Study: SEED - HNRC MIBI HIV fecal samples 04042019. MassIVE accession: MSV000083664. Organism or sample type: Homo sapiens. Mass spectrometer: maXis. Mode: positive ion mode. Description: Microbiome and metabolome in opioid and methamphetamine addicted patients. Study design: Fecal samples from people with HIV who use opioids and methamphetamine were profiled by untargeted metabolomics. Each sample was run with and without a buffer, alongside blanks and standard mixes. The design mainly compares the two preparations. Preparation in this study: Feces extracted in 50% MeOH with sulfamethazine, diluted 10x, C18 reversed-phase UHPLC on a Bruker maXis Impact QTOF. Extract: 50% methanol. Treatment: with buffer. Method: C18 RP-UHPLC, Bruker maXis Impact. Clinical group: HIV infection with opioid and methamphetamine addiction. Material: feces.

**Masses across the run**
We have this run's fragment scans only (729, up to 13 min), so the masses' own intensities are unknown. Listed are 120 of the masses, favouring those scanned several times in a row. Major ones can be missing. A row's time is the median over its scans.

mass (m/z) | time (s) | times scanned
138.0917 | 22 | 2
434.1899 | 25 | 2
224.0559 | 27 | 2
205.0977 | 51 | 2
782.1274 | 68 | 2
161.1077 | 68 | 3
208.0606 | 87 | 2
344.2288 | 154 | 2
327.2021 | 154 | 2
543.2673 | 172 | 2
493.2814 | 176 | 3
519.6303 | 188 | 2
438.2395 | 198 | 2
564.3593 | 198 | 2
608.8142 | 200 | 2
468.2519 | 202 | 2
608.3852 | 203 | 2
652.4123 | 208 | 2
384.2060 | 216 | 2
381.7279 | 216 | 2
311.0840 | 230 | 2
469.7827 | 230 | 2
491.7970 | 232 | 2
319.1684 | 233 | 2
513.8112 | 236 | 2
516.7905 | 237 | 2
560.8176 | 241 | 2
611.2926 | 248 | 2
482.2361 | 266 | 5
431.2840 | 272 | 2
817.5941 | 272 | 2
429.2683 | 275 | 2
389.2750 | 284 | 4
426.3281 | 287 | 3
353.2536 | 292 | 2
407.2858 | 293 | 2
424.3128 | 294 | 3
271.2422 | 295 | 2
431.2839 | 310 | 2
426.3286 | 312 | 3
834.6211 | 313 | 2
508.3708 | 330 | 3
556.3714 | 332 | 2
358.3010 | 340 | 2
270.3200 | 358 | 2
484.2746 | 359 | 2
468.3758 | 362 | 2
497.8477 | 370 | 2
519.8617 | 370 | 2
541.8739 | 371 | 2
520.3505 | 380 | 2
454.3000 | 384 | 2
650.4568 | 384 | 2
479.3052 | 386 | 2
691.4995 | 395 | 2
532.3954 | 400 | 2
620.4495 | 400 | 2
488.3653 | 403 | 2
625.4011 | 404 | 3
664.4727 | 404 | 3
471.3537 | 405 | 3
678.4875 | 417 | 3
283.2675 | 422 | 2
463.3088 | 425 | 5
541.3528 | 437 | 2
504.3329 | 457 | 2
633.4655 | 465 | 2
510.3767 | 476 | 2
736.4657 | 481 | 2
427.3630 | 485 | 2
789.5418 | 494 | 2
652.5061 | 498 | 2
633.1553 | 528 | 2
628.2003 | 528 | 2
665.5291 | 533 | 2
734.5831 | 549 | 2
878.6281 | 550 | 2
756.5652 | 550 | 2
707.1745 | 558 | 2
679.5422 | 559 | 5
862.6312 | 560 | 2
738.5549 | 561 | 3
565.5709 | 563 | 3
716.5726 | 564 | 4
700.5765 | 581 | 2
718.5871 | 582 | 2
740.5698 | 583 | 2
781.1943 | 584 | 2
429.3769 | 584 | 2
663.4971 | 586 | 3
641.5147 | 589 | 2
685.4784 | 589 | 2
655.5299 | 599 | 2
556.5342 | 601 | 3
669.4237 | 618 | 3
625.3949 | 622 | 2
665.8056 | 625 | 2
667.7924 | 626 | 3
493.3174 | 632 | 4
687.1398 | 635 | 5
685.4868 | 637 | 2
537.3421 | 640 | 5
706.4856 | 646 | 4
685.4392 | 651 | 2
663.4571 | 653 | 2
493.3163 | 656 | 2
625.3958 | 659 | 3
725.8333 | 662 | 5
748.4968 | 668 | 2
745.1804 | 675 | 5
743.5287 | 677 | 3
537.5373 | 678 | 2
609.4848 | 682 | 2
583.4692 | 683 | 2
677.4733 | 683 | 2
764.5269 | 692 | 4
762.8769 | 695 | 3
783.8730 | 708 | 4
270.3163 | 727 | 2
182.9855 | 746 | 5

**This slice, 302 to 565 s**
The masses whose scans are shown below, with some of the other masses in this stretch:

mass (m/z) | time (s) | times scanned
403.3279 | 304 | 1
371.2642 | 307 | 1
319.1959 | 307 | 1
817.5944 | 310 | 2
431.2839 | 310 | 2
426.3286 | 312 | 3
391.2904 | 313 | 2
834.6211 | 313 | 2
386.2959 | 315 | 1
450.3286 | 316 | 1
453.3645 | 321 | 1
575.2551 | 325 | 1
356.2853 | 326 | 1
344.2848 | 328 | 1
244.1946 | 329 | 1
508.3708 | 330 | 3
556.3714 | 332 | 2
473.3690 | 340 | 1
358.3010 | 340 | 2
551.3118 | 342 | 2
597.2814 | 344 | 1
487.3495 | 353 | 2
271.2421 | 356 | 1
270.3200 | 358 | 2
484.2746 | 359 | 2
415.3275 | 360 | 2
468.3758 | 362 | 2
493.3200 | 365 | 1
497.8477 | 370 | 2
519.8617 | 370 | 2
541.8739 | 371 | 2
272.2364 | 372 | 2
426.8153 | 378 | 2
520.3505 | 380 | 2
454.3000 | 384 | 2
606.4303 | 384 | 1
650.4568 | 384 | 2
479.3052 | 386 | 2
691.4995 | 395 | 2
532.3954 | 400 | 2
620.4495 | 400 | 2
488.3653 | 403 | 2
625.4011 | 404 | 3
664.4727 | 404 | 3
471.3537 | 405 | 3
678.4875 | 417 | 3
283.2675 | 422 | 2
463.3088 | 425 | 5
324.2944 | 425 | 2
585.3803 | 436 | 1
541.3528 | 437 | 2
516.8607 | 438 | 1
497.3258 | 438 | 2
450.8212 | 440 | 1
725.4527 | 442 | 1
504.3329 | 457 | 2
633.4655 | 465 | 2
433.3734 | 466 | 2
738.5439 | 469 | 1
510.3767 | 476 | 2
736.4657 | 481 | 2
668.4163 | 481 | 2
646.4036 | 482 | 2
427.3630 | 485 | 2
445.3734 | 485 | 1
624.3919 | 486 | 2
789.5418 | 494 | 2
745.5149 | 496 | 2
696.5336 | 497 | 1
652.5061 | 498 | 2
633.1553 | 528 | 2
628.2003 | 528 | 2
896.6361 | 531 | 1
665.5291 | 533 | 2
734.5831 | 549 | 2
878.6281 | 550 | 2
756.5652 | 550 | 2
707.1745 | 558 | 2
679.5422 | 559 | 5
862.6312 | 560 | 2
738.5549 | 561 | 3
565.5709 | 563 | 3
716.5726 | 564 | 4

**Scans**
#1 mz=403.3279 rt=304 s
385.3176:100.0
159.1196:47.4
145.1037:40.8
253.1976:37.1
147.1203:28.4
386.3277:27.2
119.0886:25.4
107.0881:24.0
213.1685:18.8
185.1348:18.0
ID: Losses from the precursor: H2O to 385.3176. Formula: undetermined. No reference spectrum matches.

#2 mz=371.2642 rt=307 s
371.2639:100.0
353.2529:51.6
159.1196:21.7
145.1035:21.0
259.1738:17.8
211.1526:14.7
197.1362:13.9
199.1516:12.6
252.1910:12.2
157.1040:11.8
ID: Losses from the precursor: H2O to 353.2529. Formula: undetermined. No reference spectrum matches.

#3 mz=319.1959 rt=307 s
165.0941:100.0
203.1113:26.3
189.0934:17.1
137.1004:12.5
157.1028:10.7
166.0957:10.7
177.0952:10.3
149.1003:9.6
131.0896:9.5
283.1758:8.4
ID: Formula candidates: C16H31O4S+, score 0.63. The first would be C16H30O4S as [M+H]+. Assuming C16H31O4S+: assigned product ions: 283.1758 C16H27O2S+, 203.1113 C10H19O2S+, 177.0952 C8H17O2S+, 165.0941 C7H17O2S+, 157.1028 C12H13+, 149.1003 C7H17OS+, 131.0896 C7H15S+. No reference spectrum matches.

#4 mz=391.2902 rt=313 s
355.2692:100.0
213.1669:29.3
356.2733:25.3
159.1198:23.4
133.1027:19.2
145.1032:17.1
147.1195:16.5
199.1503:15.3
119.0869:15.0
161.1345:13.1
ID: Losses from the precursor: 2 H2O to 355.2692. Fragments with one fitting formula: 133.1027 C10H13+, 119.0869 C9H11+. Formula candidates: C21H43O4S+, score 0.11. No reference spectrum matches.

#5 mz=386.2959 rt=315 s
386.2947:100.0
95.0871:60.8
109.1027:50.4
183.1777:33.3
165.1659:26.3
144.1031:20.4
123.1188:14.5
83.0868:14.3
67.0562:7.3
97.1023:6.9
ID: Fragments with one fitting formula: 144.1031 C7H14NO2+, 109.1027 C8H13+, 97.1023 C7H13+, 95.0871 C7H11+, 83.0868 C6H11+. Formula: undetermined. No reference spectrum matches.

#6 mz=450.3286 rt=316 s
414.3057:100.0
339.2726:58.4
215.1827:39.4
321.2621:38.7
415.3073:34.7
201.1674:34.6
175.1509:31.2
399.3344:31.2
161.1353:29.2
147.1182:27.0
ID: Tentative composition C27H45O5+. The selected precursor is its M+1 isotope peak.

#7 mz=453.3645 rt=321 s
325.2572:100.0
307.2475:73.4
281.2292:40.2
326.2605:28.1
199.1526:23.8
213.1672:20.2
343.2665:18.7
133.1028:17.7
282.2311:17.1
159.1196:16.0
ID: Fragments with one fitting formula: 133.1028 C10H13+. Formula: undetermined. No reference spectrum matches.

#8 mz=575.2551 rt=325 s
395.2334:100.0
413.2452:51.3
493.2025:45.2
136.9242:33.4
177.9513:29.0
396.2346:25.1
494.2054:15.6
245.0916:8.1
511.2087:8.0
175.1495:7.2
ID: [M+H]+ of C33H35FN2O6; best candidate, uncertain: para-Hydroxyatorvastatin, CC(C)c1c(C(=O)Nc2ccc(O)cc2)c(-c2ccccc2)c(-c2ccc(F)cc2)n1CCC(O)CC(O)CC(=O)O. A better scan would help confirm this. (p = 0.58).
Candidates for C33H35FN2O6 [M+H]+, with the chance of each:
para-Hydroxyatorvastatin, CC(C)c1c(C(=O)Nc2ccc(O)cc2)c(-c2ccccc2)c(-c2ccc(F)cc2)n1CCC(O)CC(O)CC(=O)O 58%
ortho-Hydroxyatorvastatin, CC(C)c1c(C(=O)Nc2ccccc2O)c(-c2ccccc2)c(-c2ccc(F)cc2)n1CCC(O)CC(O)CC(=O)O 7%
something else 35%
Peak assignments:
245.0916: C13H13N2O3+
511.2087: C31H28FN2O4+

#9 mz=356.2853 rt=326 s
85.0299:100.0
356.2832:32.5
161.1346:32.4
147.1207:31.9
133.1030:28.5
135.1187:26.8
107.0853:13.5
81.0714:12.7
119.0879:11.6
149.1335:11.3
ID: Fragments with one fitting formula: 149.1335 C11H17+, 133.1030 C10H13+, 85.0299 C4H5O2+, 81.0714 C6H9+. Formula: undetermined. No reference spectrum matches.

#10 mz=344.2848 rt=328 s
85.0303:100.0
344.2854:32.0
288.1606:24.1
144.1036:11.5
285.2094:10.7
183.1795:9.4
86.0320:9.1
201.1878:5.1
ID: Losses from the precursor: C3H9N to 285.2094. Fragments with one fitting formula: 144.1036 C7H14NO2+. Formula: undetermined. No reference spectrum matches.

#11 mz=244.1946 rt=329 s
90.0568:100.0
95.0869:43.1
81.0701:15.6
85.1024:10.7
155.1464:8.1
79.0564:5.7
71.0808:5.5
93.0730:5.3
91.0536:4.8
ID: Formula: undetermined. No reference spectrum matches.

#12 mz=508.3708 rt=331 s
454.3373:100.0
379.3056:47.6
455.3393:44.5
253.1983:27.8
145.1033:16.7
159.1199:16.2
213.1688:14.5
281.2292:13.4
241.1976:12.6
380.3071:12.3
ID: Losses from the precursor: 3 H2O to 454.3373. Formula: undetermined. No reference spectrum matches.

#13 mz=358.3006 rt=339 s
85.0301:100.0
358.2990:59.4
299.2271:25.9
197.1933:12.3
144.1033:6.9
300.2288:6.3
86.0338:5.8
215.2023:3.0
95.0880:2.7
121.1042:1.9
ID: Losses from the precursor: C3H9N to 299.2271. Fragments with one fitting formula: 144.1033 C7H14NO2+. Formula: undetermined. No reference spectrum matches.

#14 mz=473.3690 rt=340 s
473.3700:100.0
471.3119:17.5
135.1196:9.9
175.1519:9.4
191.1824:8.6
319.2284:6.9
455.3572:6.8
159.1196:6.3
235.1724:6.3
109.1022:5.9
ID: Losses from the precursor: H2O to 455.3572. Fragments with one fitting formula: 109.1022 C8H13+. Formula: undetermined. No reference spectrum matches.

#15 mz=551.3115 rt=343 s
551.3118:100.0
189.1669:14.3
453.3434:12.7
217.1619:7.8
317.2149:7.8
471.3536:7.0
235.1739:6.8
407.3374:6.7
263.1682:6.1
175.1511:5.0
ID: Losses from the precursor: SO3 to 471.3536. Formula: undetermined. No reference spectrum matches.

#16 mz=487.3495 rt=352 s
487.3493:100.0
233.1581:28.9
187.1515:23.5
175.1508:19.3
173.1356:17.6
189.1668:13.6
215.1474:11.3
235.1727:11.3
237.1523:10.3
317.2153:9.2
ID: Formula: undetermined. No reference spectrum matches.

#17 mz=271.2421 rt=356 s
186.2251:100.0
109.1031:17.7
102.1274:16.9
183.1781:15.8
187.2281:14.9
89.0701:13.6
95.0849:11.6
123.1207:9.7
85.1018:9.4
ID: Tentative composition C20H31+. May be an in-source fragment.

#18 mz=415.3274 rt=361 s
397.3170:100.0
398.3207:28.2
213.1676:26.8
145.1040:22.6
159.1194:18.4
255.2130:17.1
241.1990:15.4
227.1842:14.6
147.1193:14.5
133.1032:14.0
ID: Losses from the precursor: H2O to 397.3170. Formula candidates: C24H47O3S+, score 0.09. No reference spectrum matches.

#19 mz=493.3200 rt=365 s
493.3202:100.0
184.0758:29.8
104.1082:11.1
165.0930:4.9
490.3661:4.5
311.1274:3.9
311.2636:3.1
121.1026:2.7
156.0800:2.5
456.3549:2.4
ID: Fragments with one fitting formula: 121.1026 C9H13+, 104.1082 C5H14NO+. Commonly read as 104.1082 (choline), though other structures fit. Formula: undetermined. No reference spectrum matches.

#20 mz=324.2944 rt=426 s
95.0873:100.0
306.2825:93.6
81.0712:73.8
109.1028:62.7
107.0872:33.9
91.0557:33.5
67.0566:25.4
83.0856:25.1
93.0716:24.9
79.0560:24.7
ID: Losses from the precursor: H2O to 306.2825. Fragments with one fitting formula: 109.1028 C8H13+, 107.0872 C8H11+, 91.0557 C7H7+, 83.0856 C6H11+, 81.0712 C6H9+. Commonly read as 91.0557 (benzyl or tropylium), though other structures fit. Formula: undetermined. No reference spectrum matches.

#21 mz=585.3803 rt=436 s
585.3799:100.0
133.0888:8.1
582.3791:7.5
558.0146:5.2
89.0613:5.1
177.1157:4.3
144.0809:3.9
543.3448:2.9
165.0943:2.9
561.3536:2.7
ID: Fragments with one fitting formula: 144.0809 C10H10N+, 89.0613 C4H9O2+. Commonly read as 89.0613 (polyethylene glycol unit), though other structures fit. Formula: undetermined. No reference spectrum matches.

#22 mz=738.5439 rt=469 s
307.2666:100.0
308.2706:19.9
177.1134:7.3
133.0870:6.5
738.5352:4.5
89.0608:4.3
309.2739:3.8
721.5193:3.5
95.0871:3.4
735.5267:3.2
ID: Fragments with one fitting formula: 133.0870 C6H13O3+. Formula candidates: C42H77NO7P+, score 0.67; C44H72N3O6+, score 0.24. The first would be C42H76NO7P as [M+H]+. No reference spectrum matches.

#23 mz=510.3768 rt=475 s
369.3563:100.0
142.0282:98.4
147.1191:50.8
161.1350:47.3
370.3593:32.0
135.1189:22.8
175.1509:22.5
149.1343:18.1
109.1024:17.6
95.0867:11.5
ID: Ion formula C29H53NO4P+; adduct and structure open.

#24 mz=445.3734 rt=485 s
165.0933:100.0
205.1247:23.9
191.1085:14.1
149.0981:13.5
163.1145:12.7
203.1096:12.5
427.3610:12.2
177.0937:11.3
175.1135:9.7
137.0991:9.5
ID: Losses from the precursor: H2O to 427.3610. Formula: undetermined. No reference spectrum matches.

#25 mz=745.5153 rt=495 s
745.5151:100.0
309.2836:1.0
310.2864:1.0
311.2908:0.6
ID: Tentative composition C40H73O12+. A better scan would help confirm this.

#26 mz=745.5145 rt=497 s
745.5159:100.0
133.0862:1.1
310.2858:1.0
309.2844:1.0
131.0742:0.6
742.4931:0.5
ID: Tentative composition C40H73O12+. A better scan would help confirm this.

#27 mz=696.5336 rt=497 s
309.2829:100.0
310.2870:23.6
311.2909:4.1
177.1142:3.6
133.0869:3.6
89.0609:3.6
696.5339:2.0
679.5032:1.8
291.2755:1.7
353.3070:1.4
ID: Tentative composition C36H74NO11+. This ion alone may not settle the call. Some main peaks are unassigned, so the spectrum may be mixed.

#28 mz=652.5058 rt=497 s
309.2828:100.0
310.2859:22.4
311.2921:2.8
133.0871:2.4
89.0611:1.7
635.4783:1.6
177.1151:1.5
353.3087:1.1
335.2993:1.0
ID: Ion formula C34H70NO10+; adduct and structure open. Some main peaks are unassigned, so the spectrum may be mixed.

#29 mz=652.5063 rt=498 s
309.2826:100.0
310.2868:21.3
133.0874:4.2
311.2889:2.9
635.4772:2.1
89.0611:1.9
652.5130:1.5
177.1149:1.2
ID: Ion formula C34H70NO10+; adduct and structure open. Some main peaks are unassigned, so the spectrum may be mixed.

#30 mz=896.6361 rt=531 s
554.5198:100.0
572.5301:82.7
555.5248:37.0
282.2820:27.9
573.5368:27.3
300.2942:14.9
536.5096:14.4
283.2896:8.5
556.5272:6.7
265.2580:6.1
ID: Losses from the precursor: C12H20O10 to 572.5301. Formula: undetermined. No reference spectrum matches. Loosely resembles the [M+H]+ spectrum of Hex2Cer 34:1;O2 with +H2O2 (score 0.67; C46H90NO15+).

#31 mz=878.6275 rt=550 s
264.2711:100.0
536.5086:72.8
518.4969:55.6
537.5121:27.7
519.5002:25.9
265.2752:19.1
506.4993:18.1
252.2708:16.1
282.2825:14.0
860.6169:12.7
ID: A weak lead: Hex2Cer 34:1;O3, C46H87NO14, [M+H]+. (p = 0.88).
Peak assignments:
252.2708: C17H34N+
264.2711: C18H34N+
518.4969: C34H64NO2+
536.5086: C34H66NO3+
860.6169: C46H86NO13+ (loss of H2O)

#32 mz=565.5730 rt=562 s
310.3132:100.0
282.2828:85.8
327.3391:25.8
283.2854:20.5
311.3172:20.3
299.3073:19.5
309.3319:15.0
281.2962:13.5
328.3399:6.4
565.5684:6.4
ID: [M+H]+ of C36H72N2O2; a weak lead is N-[2-(hexadecanoylamino)ethyl]octadecanamide, CCCCCCCCCCCCCCCCCC(=O)NCCNC(=O)CCCCCCCCCCCCCCC or something close to it. A better scan would help confirm this. (p = 0.68).
Peak assignments:
281.2962: C18H37N2+
299.3073: C18H39N2O+
310.3132: C20H40NO+
327.3391: C20H43N2O+
565.5684: precursor

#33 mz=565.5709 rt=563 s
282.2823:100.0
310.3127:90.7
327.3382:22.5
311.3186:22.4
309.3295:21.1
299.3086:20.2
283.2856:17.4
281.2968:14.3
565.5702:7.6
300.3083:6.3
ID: [M+H]+ of C36H72N2O2; probably N-[2-(hexadecanoylamino)ethyl]octadecanamide, CCCCCCCCCCCCCCCCCC(=O)NCCNC(=O)CCCCCCCCCCCCCCC or a near isomer. (p = 0.73). Likely class: Fatty Acyls.
Peak assignments:
281.2968: C18H37N2+
282.2823: C18H36NO+
299.3086: C18H39N2O+
309.3295: C20H41N2+
310.3127: C20H40NO+
327.3382: C20H43N2O+
565.5702: precursor

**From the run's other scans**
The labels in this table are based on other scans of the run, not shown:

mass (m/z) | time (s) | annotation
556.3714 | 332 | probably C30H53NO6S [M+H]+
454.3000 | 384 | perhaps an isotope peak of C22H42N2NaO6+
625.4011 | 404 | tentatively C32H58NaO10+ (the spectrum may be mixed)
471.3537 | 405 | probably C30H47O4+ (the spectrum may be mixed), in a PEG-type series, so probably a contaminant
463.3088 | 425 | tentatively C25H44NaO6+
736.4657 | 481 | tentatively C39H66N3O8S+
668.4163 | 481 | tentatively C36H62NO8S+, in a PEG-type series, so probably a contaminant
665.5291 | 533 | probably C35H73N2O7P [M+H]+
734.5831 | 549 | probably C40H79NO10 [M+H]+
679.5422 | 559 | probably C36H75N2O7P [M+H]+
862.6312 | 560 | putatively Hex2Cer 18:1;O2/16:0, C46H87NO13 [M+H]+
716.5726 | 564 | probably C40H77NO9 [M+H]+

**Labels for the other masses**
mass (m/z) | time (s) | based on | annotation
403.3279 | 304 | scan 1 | unlabelled
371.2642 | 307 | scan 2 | unlabelled
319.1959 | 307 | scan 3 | unlabelled
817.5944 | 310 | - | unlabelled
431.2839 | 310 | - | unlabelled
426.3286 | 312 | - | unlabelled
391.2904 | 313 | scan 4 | unlabelled
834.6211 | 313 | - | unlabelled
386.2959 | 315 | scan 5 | unlabelled
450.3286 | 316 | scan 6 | perhaps an isotope peak of C27H45O5+
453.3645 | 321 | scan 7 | unlabelled
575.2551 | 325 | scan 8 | tentatively para-Hydroxyatorvastatin, C33H35FN2O6 [M+H]+
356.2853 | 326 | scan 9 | unlabelled
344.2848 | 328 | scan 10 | unlabelled
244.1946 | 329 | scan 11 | unlabelled
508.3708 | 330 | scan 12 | unlabelled
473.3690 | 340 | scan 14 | unlabelled
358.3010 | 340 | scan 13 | unlabelled
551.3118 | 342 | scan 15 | unlabelled
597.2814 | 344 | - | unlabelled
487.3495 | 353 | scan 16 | unlabelled
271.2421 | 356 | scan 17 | tentatively C20H31+
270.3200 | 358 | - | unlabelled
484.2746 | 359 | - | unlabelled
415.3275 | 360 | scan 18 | unlabelled
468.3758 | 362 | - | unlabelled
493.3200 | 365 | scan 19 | unlabelled
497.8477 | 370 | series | likely an ethoxylated polymer, in a series 44.026 Da apart in neutral mass
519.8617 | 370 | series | likely an ethoxylated polymer, in a series 44.026 Da apart in neutral mass
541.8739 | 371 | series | likely an ethoxylated polymer, in a series 44.026 Da apart in neutral mass
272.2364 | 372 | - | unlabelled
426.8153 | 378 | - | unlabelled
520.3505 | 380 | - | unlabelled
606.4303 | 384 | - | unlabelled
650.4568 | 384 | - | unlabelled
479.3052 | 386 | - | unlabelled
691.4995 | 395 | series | likely an ethoxylated polymer, in a series 44.026 Da apart in neutral mass
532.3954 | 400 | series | likely an ethoxylated polymer, in a series 44.026 Da apart in neutral mass
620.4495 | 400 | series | likely an ethoxylated polymer, in a series 44.026 Da apart in neutral mass
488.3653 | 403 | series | likely an ethoxylated polymer, in a series 44.026 Da apart in neutral mass
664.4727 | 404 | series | likely an ethoxylated polymer, in a series 44.026 Da apart in neutral mass
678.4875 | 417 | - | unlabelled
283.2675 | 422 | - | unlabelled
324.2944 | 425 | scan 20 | unlabelled
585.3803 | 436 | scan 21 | unlabelled
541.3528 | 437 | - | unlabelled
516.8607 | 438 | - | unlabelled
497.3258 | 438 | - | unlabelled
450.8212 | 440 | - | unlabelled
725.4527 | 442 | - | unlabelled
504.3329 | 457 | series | likely an ethoxylated polymer, in a series 44.026 Da apart in neutral mass
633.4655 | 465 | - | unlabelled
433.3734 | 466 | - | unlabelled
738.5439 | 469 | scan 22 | unlabelled
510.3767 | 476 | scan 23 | probably C29H53NO4P+
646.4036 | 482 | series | likely an ethoxylated polymer, in a series 44.026 Da apart in neutral mass
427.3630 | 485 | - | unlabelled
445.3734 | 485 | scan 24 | unlabelled
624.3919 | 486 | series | likely an ethoxylated polymer, in a series 44.026 Da apart in neutral mass
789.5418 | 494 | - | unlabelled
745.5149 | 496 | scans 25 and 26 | tentatively C40H73O12+
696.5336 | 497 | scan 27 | tentatively C36H74NO11+ (the spectrum may be mixed)
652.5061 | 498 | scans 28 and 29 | probably C34H70NO10+ (the spectrum may be mixed)
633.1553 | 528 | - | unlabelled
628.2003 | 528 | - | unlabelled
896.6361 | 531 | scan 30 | unlabelled
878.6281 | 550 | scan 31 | tentatively Hex2Cer 34:1;O3, C46H87NO14 [M+H]+
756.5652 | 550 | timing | probably [M+Na]+ of the molecule that gives 734.5831 (C40H79NO10)
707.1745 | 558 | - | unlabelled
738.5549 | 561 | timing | probably [M+Na]+ of the molecule that gives 716.5726 (C40H77NO9)
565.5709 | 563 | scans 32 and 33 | likely N-[2-(hexadecanoylamino)ethyl]octadecanamide or an isomer, C36H72N2O2 [M+H]+, usually a lab contaminant

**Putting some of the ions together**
- At 549 s, 2 masses probably come from one molecule, C40H79NO10: 734.5831 [M+H]+ and 756.5652 [M+Na]+.
- At 564 s, 2 masses probably come from one molecule, C40H77NO9: 716.5726 [M+H]+ and 738.5549 [M+Na]+.